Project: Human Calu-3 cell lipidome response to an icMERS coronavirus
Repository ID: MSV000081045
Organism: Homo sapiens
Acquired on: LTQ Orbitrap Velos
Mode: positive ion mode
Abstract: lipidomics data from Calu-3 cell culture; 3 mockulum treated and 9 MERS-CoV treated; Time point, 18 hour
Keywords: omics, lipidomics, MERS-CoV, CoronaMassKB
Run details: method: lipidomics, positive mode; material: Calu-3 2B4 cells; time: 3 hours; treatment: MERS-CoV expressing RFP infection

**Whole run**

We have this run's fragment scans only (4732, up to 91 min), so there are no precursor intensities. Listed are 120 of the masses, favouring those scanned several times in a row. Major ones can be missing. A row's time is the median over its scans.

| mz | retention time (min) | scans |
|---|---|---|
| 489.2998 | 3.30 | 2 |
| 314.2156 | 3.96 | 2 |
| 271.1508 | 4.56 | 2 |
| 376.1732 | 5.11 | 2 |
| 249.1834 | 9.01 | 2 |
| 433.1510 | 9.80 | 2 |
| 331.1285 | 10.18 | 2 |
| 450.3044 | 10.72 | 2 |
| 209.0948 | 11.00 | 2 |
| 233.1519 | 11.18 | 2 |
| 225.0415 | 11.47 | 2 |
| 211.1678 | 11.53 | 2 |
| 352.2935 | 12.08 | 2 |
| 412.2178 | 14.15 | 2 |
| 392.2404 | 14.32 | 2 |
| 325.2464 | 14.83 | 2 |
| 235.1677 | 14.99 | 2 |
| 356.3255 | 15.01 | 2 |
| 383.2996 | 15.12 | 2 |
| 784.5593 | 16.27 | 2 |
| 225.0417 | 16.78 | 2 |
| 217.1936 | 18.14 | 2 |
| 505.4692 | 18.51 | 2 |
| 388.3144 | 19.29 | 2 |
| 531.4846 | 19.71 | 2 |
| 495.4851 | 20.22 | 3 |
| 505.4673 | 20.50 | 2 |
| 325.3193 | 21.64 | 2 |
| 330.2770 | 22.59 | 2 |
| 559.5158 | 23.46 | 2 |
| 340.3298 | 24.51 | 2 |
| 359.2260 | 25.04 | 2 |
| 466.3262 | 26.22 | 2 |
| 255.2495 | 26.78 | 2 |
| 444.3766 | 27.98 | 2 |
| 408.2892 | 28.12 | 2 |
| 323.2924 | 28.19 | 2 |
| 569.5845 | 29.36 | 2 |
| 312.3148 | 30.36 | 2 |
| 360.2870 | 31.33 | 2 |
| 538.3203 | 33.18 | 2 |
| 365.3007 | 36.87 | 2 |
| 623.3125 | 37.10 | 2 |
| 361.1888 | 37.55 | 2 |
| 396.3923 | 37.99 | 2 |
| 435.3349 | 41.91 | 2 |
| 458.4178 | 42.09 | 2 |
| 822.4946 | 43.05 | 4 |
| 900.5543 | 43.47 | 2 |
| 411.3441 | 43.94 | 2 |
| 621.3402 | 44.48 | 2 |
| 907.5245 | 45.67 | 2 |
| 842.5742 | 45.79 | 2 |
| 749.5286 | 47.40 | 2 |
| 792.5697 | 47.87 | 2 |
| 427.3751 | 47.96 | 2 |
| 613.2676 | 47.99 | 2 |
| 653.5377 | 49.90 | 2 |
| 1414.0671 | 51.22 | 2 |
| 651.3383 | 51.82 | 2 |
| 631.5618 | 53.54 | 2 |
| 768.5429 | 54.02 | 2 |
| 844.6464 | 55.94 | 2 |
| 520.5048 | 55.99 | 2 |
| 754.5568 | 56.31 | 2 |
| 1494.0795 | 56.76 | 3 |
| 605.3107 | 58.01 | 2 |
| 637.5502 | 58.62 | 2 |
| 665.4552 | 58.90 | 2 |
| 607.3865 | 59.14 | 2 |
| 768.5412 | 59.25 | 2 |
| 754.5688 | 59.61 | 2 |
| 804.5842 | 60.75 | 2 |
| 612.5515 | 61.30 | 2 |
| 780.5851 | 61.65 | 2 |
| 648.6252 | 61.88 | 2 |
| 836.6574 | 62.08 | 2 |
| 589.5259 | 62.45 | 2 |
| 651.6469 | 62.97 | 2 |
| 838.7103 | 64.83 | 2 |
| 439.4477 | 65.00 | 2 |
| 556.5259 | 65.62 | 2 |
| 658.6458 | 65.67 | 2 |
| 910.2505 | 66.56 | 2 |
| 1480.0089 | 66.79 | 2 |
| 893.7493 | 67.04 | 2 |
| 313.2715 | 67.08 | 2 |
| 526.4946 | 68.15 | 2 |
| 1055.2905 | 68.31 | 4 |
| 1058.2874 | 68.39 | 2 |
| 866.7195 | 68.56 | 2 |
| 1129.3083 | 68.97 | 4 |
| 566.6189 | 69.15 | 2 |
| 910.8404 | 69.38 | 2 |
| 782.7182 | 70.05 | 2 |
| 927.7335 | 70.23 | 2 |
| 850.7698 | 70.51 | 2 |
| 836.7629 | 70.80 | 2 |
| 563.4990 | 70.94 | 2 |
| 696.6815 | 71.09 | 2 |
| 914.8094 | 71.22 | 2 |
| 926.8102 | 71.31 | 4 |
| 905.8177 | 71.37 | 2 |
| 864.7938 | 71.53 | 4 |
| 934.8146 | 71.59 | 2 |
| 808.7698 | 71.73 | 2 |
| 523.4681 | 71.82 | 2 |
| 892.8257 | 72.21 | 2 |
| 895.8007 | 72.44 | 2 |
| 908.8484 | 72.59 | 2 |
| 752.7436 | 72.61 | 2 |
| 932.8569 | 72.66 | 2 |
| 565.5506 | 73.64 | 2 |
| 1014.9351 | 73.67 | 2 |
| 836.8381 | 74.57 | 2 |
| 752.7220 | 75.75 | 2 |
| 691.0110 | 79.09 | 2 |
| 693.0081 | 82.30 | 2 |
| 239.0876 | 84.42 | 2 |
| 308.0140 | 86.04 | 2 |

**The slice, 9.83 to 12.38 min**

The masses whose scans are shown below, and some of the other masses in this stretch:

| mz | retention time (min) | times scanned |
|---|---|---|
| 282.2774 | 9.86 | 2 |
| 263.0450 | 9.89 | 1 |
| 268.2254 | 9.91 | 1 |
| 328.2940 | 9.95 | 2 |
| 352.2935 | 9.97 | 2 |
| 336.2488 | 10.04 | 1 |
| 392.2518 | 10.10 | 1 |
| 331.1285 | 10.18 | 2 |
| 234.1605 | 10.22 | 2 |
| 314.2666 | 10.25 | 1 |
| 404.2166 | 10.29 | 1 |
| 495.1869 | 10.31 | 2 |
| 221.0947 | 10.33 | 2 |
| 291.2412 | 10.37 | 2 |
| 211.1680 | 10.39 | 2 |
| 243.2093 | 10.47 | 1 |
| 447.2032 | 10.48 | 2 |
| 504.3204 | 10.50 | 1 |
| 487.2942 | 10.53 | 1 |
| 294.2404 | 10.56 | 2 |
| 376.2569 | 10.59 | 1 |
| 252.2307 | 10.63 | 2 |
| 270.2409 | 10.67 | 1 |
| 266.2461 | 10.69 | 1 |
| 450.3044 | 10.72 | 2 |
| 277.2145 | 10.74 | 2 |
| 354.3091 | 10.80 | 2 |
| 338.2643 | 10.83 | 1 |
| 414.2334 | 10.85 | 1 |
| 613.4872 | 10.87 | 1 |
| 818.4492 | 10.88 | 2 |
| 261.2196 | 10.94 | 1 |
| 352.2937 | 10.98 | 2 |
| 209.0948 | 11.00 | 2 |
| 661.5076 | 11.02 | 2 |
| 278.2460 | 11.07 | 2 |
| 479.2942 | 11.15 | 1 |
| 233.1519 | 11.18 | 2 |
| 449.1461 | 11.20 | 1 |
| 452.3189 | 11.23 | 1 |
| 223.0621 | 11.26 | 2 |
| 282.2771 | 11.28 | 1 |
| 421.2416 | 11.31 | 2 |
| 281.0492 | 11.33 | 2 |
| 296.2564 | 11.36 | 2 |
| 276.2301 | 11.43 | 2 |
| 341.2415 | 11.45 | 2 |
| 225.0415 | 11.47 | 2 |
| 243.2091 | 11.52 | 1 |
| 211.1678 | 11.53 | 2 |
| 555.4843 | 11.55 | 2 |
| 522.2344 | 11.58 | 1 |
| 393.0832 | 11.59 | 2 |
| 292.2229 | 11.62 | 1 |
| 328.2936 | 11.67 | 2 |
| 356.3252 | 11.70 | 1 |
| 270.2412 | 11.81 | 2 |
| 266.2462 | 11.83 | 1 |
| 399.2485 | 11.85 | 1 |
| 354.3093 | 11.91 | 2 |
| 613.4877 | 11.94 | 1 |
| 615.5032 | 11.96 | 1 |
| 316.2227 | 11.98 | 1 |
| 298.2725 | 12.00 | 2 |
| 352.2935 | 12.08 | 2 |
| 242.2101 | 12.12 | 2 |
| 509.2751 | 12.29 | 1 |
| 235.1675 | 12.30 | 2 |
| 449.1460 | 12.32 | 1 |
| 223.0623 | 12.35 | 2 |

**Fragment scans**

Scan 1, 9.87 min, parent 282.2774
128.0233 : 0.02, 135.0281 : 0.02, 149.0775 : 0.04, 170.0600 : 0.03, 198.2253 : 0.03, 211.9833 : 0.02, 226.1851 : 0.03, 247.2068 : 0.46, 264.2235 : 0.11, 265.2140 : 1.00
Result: Best ion formula, uncertain: C18H36NO+. Much of the strong signal is not assigned to this ion.

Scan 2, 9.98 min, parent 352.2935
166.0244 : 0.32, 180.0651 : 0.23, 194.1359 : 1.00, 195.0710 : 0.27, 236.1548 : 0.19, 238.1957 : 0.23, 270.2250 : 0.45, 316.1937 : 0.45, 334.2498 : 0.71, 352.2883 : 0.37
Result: The ion is C20H38N3O2+. This scan alone may not settle the call. Much of the strong signal is not assigned to this ion.

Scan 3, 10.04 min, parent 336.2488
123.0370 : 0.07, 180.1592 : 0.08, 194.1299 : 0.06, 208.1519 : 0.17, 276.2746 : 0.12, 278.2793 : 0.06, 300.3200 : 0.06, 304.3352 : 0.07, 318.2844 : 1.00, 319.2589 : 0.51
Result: Best ion formula, uncertain: C18H35NNaO3+. This ion alone may not settle the call.

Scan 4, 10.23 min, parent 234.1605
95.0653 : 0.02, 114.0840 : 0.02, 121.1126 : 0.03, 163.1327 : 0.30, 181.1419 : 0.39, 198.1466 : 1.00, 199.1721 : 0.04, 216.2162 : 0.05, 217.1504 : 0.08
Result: Best ion formula, uncertain: C12H25ClNO+. This scan alone may not settle the call. Much of the strong signal is not assigned to this ion.

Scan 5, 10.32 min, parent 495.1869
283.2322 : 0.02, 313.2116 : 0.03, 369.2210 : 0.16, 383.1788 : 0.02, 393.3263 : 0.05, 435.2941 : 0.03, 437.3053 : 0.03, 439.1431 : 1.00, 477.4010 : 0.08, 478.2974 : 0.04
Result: No confident match or formula.

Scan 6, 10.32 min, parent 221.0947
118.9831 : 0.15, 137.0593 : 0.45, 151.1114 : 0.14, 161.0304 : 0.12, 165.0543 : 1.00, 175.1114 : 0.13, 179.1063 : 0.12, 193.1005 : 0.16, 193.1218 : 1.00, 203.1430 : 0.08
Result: The ion is C16H13O+. This scan alone may not settle the call.

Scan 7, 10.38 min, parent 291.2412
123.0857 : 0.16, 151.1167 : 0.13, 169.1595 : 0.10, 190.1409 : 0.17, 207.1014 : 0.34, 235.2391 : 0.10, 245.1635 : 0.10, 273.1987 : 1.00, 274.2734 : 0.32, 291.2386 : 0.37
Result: Best ion formula, uncertain: C18H31N2O+. This scan alone may not settle the call. Much of the strong signal is not assigned to this ion.

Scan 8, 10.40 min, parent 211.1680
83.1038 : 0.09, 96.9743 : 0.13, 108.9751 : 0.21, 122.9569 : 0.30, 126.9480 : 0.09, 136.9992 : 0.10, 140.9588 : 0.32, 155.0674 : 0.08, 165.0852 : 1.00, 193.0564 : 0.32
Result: The ion is C13H23O2+. This scan alone may not settle the call. Much of the strong signal is not assigned to this ion.

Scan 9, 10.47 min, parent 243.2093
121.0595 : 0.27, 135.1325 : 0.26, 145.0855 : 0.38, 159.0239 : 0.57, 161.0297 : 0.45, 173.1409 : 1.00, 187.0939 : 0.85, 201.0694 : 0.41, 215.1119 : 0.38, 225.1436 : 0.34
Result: The ion is C18H27+. This scan alone may not settle the call. Much of the strong signal is not assigned to this ion.

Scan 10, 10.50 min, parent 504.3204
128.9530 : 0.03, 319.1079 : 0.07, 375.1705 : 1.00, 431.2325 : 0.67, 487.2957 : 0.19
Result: Best ion formula, uncertain: C29H47NO4P+.
Annotated peaks:
- 487.2957: C29H44O4P+ (loss of NH3)
- 431.2325: C25H36O4P+ (loss of C4H11N)
- 375.1705: C21H28O4P+
- 319.1079: C17H20O4P+
Possible structures for C29H43O4P [M+NH4]+ (probability):
- CC(C)(C)c1cc2c(c(C(C)(C)C)c1)OP(=O)(O)Oc1c(cc(C(C)(C)C)cc1C(C)(C)C)C2 (0.47)
- none of these (0.53)

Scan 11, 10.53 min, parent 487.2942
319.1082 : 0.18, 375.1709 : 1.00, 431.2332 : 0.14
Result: Tentatively CC(C)(C)c1cc2c(c(C(C)(C)C)c1)OP(=O)(O)Oc1c(cc(C(C)(C)C)cc1C(C)(C)C)C2 (C29H43O4P, [M+H]+). Likely class: Organic phosphoric acids and derivatives.
Annotated peaks:
- 431.2332: C25H36O4P+ (loss of C4H8)
- 375.1709: C21H28O4P+
- 319.1082: C17H20O4P+
Possible structures for C29H43O4P [M+H]+ (probability):
- CC(C)(C)c1cc2c(c(C(C)(C)C)c1)OP(=O)(O)Oc1c(cc(C(C)(C)C)cc1C(C)(C)C)C2 (0.53)
- CC(C)(C)c1ccc2c(C(C)(C)C)c1Cc1c(C(C)(C)C)ccc(c1C(C)(C)C)OP(=O)(O)O2 (0.04)
- COP1(=O)Oc2c(cc(C(C)(C)C)cc2C(C)(C)C)-c2cc(C(C)(C)C)cc(C(C)(C)C)c2O1 (0.04)
- CC(C)(C)c1cc2c(c(C(C)(C)C)c1)Cc1c(cc(C(C)(C)C)cc1C(C)(C)C)OP(=O)(O)O2 (0.04)
- none of these (0.35)

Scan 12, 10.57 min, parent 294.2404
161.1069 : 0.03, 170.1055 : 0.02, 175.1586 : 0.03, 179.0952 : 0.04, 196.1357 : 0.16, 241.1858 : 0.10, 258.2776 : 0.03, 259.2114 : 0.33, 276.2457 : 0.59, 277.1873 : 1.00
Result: Best ion formula, uncertain: C18H32NO2+. This scan alone may not settle the call. Much of the strong signal is not assigned to this ion.

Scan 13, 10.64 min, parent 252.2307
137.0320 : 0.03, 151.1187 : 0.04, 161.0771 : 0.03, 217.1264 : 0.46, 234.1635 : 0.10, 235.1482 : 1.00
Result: The ion is C16H30NO+. This scan alone may not settle the call. Much of the strong signal is not assigned to this ion.

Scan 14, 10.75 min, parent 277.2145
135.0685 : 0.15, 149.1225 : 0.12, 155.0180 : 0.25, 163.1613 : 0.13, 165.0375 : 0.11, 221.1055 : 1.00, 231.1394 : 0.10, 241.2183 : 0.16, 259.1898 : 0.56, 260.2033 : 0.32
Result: Best ion formula, uncertain: C18H29O2+. This scan alone may not settle the call. Much of the strong signal is not assigned to this ion.

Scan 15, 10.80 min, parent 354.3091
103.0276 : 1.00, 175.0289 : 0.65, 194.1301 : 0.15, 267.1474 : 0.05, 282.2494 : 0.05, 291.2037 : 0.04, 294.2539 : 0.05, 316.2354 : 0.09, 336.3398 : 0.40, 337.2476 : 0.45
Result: Likely siloxane background ion. This scan alone may not settle the call.

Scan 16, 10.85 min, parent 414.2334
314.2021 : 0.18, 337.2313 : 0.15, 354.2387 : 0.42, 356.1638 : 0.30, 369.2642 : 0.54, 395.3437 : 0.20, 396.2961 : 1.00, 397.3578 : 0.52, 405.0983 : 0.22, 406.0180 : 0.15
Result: The ion is C21H33N3NaO4+. This ion alone may not settle the call.

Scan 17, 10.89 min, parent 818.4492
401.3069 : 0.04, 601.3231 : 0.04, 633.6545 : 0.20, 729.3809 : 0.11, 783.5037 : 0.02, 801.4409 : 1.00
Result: Best ion formula, uncertain: C40H68NO16+. This scan alone may not settle the call. Much of the strong signal is not assigned to this ion.

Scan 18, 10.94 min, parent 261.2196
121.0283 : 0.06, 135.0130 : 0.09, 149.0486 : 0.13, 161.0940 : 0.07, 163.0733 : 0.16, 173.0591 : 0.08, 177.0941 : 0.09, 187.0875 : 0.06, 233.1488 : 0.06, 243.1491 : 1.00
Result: Best ion formula, uncertain: C18H29O+. This scan alone may not settle the call. Much of the strong signal is not assigned to this ion.

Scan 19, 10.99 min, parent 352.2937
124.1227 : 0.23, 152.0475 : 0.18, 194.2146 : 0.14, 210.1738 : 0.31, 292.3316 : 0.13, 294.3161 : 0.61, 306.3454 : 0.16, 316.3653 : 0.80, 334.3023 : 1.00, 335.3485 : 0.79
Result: Best ion formula, uncertain: C20H38N3O2+. This scan alone may not settle the call. Much of the strong signal is not assigned to this ion.

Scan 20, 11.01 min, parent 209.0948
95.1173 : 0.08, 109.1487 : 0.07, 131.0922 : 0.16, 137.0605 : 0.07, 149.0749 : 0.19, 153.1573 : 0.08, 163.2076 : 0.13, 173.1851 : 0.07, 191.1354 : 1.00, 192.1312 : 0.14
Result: The ion is C15H13O+. This scan alone may not settle the call. Much of the strong signal is not assigned to this ion.

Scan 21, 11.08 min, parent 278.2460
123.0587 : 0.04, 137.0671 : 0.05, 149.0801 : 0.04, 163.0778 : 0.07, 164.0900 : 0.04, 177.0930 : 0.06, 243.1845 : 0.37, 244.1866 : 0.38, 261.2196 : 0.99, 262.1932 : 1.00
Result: Best ion formula, uncertain: C18H32NO+. Much of the strong signal is not assigned to this ion.

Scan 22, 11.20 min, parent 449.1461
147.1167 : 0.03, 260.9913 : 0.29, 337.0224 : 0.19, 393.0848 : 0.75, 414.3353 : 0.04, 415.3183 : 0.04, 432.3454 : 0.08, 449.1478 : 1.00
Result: Neutral losses: C4H8 to 393.0848. Formula candidates: C20H25N4O6S+ 0.60. Top candidate: [M+H]+ of C20H24N4O6S. If C20H25N4O6S+: assigned product ions: 393.0848 C16H17N4O6S+, 337.0224 C12H9N4O6S+, 260.9913 C6H5N4O6S+, 147.1167 C11H15+.

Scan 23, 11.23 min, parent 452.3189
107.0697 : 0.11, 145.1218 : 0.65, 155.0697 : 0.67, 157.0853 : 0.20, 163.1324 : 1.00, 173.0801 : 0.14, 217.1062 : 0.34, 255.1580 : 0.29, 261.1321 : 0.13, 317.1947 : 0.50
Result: Likely Bis[2-(2-butoxyethoxy)ethyl] hexandioate, CCCCOCCOCCOC(=O)CCCCC(=O)OCCOCCOCCCC (C22H42O8, [M+NH4]+).
Annotated peaks:
- 217.1062: C10H17O5+
- 173.0801: C8H13O4+
- 163.1324: C8H19O3+ (piece *OCCOCCOCCCC)
- 157.0853: C8H13O3+
- 155.0697: C8H11O3+
- 145.1218: C8H17O2+ (piece *CCOCCOCCCC)
- 107.0697: C4H11O3+
Possible structures for C22H42O8 [M+NH4]+ (probability):
- Bis[2-(2-butoxyethoxy)ethyl] hexandioate, CCCCOCCOCCOC(=O)CCCCC(=O)OCCOCCOCCCC (0.72)
- bis[2-[2-(2-methylpropoxy)ethoxy]ethyl] hexanedioate, CC(C)COCCOCCOC(=O)CCCCC(=O)OCCOCCOCC(C)C (0.07)
- bis[2-(2-butoxyethoxy)ethyl] 3-methylpentanedioate, CCCCOCCOCCOC(=O)CC(C)CC(=O)OCCOCCOCCCC (0.03)
- none of these (0.18)

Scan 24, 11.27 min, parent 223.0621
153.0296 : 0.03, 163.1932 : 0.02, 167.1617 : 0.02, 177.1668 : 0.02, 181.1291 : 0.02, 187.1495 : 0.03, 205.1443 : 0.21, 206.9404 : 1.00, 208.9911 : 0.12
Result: Likely siloxane background ion. This scan alone may not settle the call.

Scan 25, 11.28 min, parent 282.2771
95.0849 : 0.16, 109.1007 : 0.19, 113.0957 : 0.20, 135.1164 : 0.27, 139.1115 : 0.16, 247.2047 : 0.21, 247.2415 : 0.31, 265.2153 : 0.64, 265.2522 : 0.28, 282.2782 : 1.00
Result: The ion is C18H36NO+.
Annotated peaks:
- 282.2782: C18H36NO+ precursor
- 265.2522: C18H33O+ (loss of NH3)
- 247.2415: C18H31+ (loss of H2O + NH3)
- 139.1115: C9H15O+
- 135.1164: C10H15+
- 113.0957: C7H13O+
- 109.1007: C8H13+
- 95.0849: C7H11+

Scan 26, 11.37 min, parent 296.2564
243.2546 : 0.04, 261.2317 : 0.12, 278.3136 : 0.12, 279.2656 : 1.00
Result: Best ion formula, uncertain: C18H34NO2+. Much of the strong signal is not assigned to this ion.

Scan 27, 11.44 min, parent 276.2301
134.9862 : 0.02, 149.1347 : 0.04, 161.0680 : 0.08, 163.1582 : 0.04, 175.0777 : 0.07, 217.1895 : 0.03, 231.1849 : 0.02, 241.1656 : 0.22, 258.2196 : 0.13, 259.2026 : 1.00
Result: The ion is C18H30NO+. This scan alone may not settle the call.

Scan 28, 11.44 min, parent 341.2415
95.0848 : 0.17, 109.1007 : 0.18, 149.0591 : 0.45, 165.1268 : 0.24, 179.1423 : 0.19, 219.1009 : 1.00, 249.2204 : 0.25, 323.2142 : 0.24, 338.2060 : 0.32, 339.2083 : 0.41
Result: Low-mass fragments fit 165.1268 C11H17O+, 109.1007 C8H13+, 95.0848 C7H11+.

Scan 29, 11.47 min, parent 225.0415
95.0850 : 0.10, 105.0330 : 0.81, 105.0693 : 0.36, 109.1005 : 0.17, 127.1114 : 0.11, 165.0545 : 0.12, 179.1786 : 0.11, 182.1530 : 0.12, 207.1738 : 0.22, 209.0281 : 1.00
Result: Low-mass fragments fit 105.0693 C8H9+.

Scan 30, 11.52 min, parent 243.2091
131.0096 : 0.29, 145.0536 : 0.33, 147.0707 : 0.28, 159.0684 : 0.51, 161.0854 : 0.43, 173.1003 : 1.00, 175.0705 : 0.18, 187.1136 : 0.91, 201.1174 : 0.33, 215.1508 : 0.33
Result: The ion is C18H27+. This scan alone may not settle the call. Much of the strong signal is not assigned to this ion.

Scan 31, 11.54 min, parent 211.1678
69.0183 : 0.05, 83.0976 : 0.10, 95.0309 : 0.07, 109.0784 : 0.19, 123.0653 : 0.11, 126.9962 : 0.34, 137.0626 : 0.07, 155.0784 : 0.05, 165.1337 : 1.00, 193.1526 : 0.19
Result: Best ion formula, uncertain: C13H23O2+. This scan alone may not settle the call. Much of the strong signal is not assigned to this ion.

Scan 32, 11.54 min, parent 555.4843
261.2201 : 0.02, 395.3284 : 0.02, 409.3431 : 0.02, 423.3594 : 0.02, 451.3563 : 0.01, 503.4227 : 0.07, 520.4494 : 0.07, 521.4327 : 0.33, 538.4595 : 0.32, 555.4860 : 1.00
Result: Best ion formula, uncertain: C36H63N2O2+. This scan alone may not settle the call.

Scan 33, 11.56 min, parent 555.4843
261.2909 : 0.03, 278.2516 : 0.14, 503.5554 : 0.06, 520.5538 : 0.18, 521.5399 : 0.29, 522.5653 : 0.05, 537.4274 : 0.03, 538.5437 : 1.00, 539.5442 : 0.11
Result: Best ion formula, uncertain: C36H63N2O2+. This scan alone may not settle the call. Much of the strong signal is not assigned to this ion.

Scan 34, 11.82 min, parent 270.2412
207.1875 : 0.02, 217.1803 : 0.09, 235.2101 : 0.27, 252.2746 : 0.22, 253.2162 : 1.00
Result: Best ion formula, uncertain: C16H32NO2+. This scan alone may not settle the call.
Annotated peaks:
- 253.2162: C16H29O2+ (loss of NH3)

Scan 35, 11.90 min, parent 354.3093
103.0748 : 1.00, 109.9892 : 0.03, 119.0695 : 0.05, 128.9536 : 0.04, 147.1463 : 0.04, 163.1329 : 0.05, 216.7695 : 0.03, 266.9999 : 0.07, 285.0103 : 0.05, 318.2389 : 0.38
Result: Likely siloxane background ion. This scan alone may not settle the call.

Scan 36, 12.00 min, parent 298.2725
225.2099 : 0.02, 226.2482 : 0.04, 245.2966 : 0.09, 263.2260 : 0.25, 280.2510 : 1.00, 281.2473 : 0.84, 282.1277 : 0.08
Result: Best ion formula, uncertain: C18H36NO2+. This scan alone may not settle the call.

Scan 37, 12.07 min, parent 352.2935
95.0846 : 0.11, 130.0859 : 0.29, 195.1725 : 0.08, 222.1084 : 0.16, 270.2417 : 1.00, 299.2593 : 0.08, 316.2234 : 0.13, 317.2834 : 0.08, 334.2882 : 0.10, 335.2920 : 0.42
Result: Best ion formula, uncertain: C20H38N3O2+. This scan alone may not settle the call.
Annotated peaks:
- 335.2920: C20H37N3O+•
- 270.2417: C16H32NO2+ (loss of C4H6N2)
- 130.0859: C6H12NO2+
- 95.0846: C7H11+

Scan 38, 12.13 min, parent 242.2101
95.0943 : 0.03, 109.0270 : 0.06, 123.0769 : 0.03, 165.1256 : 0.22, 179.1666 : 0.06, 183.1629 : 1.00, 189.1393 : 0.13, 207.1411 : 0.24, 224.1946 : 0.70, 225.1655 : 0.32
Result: The ion is C14H28NO2+. This scan alone may not settle the call. Much of the strong signal is not assigned to this ion.

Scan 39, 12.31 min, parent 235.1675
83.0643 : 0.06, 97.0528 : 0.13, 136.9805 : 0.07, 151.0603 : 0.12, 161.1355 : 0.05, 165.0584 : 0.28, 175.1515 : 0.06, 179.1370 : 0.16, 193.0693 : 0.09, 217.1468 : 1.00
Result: The ion is C15H23O2+. This scan alone may not settle the call. Much of the strong signal is not assigned to this ion.

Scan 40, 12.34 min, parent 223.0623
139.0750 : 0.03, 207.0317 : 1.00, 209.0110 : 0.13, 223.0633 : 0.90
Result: Likely siloxane background ion. This scan alone may not settle the call.

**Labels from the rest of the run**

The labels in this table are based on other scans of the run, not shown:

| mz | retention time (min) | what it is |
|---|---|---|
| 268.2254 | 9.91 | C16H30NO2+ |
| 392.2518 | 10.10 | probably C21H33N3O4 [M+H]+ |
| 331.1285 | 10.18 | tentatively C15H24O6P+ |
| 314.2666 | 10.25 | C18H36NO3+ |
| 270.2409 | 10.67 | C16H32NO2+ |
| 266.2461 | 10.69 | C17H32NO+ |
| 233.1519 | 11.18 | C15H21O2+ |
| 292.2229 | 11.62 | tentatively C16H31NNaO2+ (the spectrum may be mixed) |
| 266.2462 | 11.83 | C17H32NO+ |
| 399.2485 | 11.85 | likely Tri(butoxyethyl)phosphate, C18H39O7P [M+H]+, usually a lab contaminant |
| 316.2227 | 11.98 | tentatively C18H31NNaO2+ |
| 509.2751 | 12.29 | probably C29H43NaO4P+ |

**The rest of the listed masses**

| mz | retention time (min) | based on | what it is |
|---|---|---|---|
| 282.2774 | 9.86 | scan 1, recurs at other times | tentatively C18H36NO+ (the spectrum may be mixed) (perhaps background, or a peak's tail) |
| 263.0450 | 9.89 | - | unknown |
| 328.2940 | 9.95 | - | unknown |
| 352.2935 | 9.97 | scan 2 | probably C20H38N3O2+ (the spectrum may be mixed) |
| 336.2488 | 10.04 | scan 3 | tentatively C18H35NNaO3+ |
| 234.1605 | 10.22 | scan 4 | tentatively C12H25ClNO+ (the spectrum may be mixed) |
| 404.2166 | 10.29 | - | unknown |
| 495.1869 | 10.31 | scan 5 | unknown |
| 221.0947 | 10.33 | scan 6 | probably C16H13O+ |
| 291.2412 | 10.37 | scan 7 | tentatively C18H31N2O+ (the spectrum may be mixed) |
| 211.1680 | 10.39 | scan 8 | probably C13H23O2+ (the spectrum may be mixed) |
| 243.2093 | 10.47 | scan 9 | probably C18H27+ (the spectrum may be mixed) |
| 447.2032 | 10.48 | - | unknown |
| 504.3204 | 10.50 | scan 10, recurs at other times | tentatively C29H47NO4P+ (perhaps background, or a peak's tail) |
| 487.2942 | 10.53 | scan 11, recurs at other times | tentatively CC(C)(C)c1cc2c(c(C(C)(C)C)c1)OP(=O)(O)Oc1c(cc(C(C)(C)C)cc1C(C)(C)C)C2, C29H43O4P [M+H]+, usually a lab contaminant (perhaps background, or a peak's tail) |
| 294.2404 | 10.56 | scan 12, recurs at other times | tentatively C18H32NO2+ (the spectrum may be mixed) (perhaps background, or a peak's tail) |
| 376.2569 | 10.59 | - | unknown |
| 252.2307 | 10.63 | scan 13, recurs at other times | probably C16H30NO+ (the spectrum may be mixed) (perhaps background, or a peak's tail) |
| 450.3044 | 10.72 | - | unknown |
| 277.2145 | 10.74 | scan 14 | tentatively C18H29O2+ (the spectrum may be mixed) |
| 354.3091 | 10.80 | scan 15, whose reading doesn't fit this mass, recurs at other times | unknown (perhaps background, or a peak's tail) |
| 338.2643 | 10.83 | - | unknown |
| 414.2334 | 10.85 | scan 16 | probably C21H33N3NaO4+ |
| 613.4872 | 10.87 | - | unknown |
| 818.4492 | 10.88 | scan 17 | tentatively C40H68NO16+ (the spectrum may be mixed) |
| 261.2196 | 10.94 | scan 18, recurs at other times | tentatively C18H29O+ (the spectrum may be mixed) (perhaps background, or a peak's tail) |
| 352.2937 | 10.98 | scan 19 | tentatively C20H38N3O2+ (the spectrum may be mixed) |
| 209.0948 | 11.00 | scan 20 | probably C15H13O+ (the spectrum may be mixed) |
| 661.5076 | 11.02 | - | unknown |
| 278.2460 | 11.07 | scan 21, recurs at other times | tentatively C18H32NO+ (the spectrum may be mixed) (perhaps background, or a peak's tail) |
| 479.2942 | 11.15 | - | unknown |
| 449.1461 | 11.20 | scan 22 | unknown |
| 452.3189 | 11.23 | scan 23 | likely Bis[2-(2-butoxyethoxy)ethyl] hexandioate, C22H42O8 [M+NH4]+, usually a lab contaminant |
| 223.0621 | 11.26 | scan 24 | probably a siloxane background ion |
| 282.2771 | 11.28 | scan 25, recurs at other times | C18H36NO+ (perhaps background, or a peak's tail) |
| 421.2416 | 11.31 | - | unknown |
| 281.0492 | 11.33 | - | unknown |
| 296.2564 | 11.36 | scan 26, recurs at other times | tentatively C18H34NO2+ (the spectrum may be mixed) (perhaps background, or a peak's tail) |
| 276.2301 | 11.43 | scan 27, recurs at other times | probably C18H30NO+ (perhaps background, or a peak's tail) |
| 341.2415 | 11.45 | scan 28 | unknown |
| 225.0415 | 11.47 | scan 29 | unknown |
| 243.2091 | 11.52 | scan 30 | probably C18H27+ (the spectrum may be mixed) |
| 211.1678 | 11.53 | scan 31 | tentatively C13H23O2+ (the spectrum may be mixed) |
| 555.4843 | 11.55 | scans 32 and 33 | tentatively C36H63N2O2+ |
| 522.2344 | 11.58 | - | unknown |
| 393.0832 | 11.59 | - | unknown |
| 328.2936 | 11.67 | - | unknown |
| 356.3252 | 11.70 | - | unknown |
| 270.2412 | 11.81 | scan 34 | tentatively C16H32NO2+ |
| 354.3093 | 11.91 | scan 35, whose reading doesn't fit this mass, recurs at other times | unknown (perhaps background, or a peak's tail) |
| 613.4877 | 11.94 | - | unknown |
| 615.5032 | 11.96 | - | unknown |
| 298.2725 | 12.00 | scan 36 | tentatively C18H36NO2+ |
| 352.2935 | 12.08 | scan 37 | tentatively C20H38N3O2+ |
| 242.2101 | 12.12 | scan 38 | probably C14H28NO2+ (the spectrum may be mixed) |
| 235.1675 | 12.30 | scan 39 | probably C15H23O2+ (the spectrum may be mixed) |
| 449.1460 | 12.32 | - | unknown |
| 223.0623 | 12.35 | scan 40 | probably a siloxane background ion |